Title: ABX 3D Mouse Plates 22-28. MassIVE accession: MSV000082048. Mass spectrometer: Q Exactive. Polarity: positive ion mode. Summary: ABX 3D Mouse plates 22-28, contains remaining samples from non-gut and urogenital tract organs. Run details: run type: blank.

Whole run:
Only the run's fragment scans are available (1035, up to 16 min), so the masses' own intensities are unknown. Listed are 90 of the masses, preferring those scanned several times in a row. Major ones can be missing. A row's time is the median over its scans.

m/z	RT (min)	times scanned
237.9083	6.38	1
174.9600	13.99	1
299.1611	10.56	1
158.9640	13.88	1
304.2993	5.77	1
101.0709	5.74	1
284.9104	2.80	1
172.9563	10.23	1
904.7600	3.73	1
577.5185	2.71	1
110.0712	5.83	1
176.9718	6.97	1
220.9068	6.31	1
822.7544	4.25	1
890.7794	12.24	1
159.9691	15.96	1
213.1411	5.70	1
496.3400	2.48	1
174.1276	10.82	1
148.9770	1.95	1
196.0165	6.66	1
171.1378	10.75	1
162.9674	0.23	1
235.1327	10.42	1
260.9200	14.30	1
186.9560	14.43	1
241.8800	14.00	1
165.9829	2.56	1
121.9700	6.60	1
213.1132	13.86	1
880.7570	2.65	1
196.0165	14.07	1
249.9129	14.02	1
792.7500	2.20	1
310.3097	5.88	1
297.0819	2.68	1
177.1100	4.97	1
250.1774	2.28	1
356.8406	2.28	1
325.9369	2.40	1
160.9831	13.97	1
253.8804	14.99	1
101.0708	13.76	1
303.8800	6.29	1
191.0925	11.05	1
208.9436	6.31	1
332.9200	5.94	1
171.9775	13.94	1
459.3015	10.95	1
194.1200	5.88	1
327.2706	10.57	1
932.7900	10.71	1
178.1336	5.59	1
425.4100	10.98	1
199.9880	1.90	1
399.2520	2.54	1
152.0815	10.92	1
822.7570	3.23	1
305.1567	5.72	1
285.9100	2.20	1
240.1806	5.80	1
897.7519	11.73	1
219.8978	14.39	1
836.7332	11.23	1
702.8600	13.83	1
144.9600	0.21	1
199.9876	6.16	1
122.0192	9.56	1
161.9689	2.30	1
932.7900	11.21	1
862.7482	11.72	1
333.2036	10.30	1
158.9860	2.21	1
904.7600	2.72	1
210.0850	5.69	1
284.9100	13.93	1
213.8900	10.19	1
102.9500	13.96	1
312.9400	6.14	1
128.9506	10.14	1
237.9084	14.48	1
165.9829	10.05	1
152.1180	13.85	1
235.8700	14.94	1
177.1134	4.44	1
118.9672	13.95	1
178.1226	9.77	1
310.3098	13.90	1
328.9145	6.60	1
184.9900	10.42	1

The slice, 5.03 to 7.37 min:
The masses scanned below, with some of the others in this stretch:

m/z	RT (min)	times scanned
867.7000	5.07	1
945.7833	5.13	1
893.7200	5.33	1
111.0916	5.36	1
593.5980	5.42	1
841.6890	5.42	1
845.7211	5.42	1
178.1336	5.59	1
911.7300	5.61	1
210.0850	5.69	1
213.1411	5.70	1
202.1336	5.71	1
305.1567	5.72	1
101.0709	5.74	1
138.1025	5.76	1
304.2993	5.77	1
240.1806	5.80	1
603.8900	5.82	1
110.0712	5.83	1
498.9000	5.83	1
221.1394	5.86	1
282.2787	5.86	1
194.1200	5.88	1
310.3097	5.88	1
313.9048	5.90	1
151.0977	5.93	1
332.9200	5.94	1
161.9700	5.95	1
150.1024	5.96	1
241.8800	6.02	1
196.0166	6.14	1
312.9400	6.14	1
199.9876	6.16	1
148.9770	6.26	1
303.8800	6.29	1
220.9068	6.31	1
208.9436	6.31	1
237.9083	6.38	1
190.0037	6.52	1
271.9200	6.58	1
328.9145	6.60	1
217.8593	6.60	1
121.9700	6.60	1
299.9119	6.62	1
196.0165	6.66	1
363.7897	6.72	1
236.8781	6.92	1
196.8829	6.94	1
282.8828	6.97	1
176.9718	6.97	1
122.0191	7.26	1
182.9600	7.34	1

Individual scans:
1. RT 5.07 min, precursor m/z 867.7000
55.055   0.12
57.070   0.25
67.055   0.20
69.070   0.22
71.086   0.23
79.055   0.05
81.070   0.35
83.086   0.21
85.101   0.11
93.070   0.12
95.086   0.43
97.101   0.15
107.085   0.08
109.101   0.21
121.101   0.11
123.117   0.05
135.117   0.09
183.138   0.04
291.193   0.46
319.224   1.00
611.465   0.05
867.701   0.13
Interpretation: C53H96NaO7+; most likely C53H96O7 as [M+Na]+. No structure assigned.
Fragment ions:
55.055: C4H7+
57.070: C4H9+
67.055: C5H7+
69.070: C5H9+
71.086: C5H11+
79.055: C6H7+
81.070: C6H9+
83.086: C6H11+
85.101: C6H13+
93.070: C7H9+
95.086: C7H11+
97.101: C7H13+
107.085: C8H11+
109.101: C8H13+
121.101: C9H13+
123.117: C9H15+
135.117: C10H15+
183.138: C11H19O2+
291.193: C16H28NaO3+
319.224: C18H32NaO3+
611.465: C37H64NaO5+
867.701: C53H96NaO7+ precursor

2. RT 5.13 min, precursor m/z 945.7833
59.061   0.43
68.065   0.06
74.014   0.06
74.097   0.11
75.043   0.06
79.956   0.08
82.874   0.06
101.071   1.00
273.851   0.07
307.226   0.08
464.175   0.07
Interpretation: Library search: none. No formula scored well. Small ions: 101.071 C4H9N2O+, 74.097 C4H12N+, 59.061 C2H7N2+.

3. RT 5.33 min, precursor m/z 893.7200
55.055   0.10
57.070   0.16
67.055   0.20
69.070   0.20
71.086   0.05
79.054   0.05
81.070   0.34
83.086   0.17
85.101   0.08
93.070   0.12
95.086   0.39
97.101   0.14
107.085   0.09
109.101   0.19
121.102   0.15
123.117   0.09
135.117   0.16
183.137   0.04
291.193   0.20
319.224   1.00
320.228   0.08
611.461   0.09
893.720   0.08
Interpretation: C55H98NaO7+; most likely C55H98O7 as [M+Na]+. No structure assigned.
Fragment ions:
55.055: C4H7+
57.070: C4H9+
67.055: C5H7+
69.070: C5H9+
71.086: C5H11+
79.054: C6H7+
81.070: C6H9+
83.086: C6H11+
85.101: C6H13+
93.070: C7H9+
95.086: C7H11+
97.101: C7H13+
107.085: C8H11+
109.101: C8H13+
121.102: C9H13+
123.117: C9H15+
135.117: C10H15+
183.137: C11H19O2+
291.193: C16H28NaO3+
319.224: C18H32NaO3+
611.461: C37H64NaO5+
893.720: C55H98NaO7+ precursor

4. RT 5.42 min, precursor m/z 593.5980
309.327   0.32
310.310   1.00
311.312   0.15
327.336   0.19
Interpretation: Tentatively CCCCCCCCCCCCCCCCCC(=O)NCCNC(=O)CCCCCCCCCCCCCCCCC or a related isomer (C38H76N2O2, [M+H]+).
Fragment ions:
309.327: C20H41N2+
310.310: C20H40NO+
327.336: C20H43N2O+
Possible structures for C38H76N2O2 [M+H]+ (probability):
CCCCCCCCCCCCCCCCCC(=O)NCCNC(=O)CCCCCCCCCCCCCCCCC (0.44)
other (0.56)

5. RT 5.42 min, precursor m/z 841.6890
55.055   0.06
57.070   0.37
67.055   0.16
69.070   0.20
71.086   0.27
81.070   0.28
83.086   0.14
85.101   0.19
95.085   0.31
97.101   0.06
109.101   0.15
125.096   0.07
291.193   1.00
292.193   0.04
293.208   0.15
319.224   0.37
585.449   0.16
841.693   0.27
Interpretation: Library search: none. No formula scored well. Small ions: 109.101 C8H13+, 97.101 C7H13+, 95.085 C7H11+, 85.101 C6H13+, 83.086 C6H11+, 81.070 C6H9+, 71.086 C5H11+, 69.070 C5H9+, 67.055 C5H7+, 57.070 C4H9+, 55.055 C4H7+.

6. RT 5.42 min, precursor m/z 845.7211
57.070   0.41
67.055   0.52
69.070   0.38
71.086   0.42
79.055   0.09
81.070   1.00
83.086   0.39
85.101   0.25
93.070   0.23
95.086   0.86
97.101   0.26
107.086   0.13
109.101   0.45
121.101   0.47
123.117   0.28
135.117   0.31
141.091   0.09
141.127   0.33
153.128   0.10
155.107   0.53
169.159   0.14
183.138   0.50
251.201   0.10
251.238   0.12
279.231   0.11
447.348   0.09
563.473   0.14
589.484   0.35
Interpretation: Tentative composition C53H97O7+. This ion alone may not settle the call.
Fragment ions:
57.070: C4H9+
67.055: C5H7+
69.070: C5H9+
71.086: C5H11+
79.055: C6H7+
81.070: C6H9+
83.086: C6H11+
85.101: C6H13+
93.070: C7H9+
95.086: C7H11+
97.101: C7H13+
107.086: C8H11+
109.101: C8H13+
121.101: C9H13+
123.117: C9H15+
135.117: C10H15+
141.091: C8H13O2+
141.127: C9H17O+
153.128: C10H17O+
155.107: C9H15O2+
169.159: C11H21O+
183.138: C11H19O2+
251.201: C16H27O2+
251.238: C17H31O+
279.231: C18H31O2+
447.348: C28H47O4+
589.484: C37H65O5+

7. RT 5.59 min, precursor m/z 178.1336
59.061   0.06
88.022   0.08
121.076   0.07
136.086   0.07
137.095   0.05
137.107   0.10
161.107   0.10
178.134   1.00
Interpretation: Composition C10H16N3+; not identified further.
Fragment ions:
59.061: C2H7N2+
121.076: C7H9N2+ loss of C3H7N
136.086: C7H10N3+ loss of C3H6
137.095: C7H11N3+•
137.107: C8H13N2+ loss of C2H3N
161.107: C10H13N2+ loss of NH3
178.134: C10H16N3+ precursor

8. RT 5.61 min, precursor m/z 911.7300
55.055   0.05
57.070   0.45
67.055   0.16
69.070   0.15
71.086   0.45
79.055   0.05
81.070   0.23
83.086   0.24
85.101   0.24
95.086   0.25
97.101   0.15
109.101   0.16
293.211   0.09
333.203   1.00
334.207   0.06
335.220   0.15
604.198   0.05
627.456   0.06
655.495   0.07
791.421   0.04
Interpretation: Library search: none. No formula scored well. Small ions: 109.101 C8H13+, 97.101 C7H13+, 95.086 C7H11+, 85.101 C6H13+, 83.086 C6H11+, 81.070 C6H9+, 79.055 C6H7+, 71.086 C5H11+, 69.070 C5H9+, 67.055 C5H7+, 57.070 C4H9+.

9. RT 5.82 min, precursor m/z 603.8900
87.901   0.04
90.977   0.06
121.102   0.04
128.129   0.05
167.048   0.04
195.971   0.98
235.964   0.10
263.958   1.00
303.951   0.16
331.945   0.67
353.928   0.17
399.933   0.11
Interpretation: Likely inorganic or metal-containing ion.

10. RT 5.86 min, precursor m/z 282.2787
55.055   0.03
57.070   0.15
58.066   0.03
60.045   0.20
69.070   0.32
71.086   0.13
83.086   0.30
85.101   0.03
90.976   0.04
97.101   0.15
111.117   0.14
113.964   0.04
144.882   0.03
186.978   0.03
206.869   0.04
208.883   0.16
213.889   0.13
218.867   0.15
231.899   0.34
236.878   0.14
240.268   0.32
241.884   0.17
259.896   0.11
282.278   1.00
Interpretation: Composition C18H36NO+; not identified further.
Fragment ions:
55.055: C4H7+
57.070: C4H9+
58.066: C3H8N+
60.045: C2H6NO+
69.070: C5H9+
71.086: C5H11+
83.086: C6H11+
85.101: C6H13+
97.101: C7H13+
111.117: C8H15+
240.268: C16H34N+ loss of C2H2O
282.278: C18H36NO+ precursor
Possible structures (probability):
CCCCCCC=CCCCCCCCCNC(C)=O as [M+H]+ (in silico) (0.09)
N-[(2S,3R)-3-hydroxyhexadecan-2-yl]acetamide, CCCCCCCCCCCCCC(O)C(C)NC(C)=O as [M+H-H2O]+ (0.03)
other (0.88)

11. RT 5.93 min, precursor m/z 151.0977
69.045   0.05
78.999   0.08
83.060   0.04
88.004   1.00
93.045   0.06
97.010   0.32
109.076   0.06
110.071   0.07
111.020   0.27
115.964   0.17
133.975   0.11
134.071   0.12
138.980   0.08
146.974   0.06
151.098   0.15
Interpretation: Tentative composition C7H11N4+. This scan alone may not settle the call. Some main peaks are unassigned, so the spectrum may be mixed.

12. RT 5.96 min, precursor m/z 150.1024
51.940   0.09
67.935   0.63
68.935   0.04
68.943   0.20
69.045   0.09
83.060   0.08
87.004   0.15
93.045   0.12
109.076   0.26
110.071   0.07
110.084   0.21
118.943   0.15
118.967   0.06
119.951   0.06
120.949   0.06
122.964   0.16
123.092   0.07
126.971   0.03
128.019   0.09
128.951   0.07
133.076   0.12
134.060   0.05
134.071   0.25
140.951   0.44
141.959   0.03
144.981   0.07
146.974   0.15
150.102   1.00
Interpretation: Tentative composition C8H12N3+.

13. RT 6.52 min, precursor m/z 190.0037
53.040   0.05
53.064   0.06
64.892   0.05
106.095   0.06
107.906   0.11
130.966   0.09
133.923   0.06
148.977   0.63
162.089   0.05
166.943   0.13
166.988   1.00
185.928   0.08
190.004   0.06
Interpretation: Likely inorganic or metal-containing ion.

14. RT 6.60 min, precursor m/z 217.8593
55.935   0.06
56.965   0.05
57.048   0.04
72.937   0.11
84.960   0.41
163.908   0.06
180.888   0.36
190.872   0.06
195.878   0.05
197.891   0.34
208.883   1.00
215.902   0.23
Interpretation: Likely inorganic or metal-containing ion.

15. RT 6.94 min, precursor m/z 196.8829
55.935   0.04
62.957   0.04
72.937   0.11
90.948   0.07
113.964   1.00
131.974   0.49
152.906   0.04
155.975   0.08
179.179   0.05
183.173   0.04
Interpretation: Likely inorganic or metal-containing ion.

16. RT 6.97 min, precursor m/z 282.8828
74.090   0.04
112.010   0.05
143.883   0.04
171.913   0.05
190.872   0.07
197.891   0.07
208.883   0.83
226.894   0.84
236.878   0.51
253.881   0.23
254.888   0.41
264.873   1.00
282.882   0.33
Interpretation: Likely inorganic or metal-containing ion.

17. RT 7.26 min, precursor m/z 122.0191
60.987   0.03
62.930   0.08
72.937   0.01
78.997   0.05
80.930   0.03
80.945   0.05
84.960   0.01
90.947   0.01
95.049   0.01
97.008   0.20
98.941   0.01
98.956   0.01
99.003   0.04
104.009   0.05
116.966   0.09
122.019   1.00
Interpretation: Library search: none. No formula scored well. Losses from the precursor: H2O to 104.009.

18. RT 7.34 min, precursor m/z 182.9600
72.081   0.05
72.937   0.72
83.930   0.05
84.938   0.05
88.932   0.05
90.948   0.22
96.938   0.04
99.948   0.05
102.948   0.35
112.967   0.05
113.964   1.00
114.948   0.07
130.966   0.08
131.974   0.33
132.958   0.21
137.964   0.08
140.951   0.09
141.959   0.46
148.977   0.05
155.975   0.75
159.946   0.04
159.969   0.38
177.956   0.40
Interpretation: Likely inorganic or metal-containing ion.

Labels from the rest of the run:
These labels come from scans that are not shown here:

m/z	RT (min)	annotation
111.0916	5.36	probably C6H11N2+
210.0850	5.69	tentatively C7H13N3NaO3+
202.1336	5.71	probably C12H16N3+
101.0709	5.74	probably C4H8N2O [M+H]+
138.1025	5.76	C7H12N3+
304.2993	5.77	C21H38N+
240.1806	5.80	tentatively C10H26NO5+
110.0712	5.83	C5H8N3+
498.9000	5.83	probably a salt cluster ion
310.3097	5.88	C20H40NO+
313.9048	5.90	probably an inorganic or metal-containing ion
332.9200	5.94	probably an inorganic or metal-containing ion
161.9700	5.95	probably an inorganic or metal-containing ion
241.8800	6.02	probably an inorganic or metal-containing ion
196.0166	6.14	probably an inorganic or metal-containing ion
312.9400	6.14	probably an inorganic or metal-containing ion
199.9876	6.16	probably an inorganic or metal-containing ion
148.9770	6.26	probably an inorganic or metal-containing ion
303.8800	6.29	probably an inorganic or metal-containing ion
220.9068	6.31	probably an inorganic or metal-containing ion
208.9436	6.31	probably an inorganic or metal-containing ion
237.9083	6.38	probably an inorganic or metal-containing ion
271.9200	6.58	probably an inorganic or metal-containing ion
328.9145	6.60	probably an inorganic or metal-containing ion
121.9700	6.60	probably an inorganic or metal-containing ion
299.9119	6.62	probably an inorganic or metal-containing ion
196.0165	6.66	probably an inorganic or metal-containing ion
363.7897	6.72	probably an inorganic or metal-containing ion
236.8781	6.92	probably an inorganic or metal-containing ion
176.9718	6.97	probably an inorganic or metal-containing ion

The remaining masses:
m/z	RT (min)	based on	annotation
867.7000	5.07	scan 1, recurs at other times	probably C53H96O7 [M+Na]+ (perhaps background, or a peak's tail)
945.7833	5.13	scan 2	unassigned
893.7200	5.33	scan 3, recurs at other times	probably C55H98O7 [M+Na]+ (perhaps background, or a peak's tail)
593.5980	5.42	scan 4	tentatively CCCCCCCCCCCCCCCCCC(=O)NCCNC(=O)CCCCCCCCCCCCCCCCC or an isomer, C38H76N2O2 [M+H]+, usually a lab contaminant
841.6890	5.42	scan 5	unassigned
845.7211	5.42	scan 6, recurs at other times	tentatively C53H97O7+ (perhaps background, or a peak's tail)
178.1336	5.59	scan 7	C10H16N3+
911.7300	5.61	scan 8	unassigned
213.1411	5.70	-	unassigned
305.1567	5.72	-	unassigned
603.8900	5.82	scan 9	probably an inorganic or metal-containing ion
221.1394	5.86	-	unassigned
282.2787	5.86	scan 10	C18H36NO+
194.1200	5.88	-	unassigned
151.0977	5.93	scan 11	tentatively C7H11N4+ (the spectrum may be mixed)
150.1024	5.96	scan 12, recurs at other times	tentatively C8H12N3+ (perhaps background, or a peak's tail)
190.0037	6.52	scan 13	probably an inorganic or metal-containing ion
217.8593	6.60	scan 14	probably an inorganic or metal-containing ion
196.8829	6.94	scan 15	probably an inorganic or metal-containing ion
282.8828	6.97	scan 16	probably an inorganic or metal-containing ion
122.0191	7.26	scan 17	unassigned
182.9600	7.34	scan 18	probably an inorganic or metal-containing ion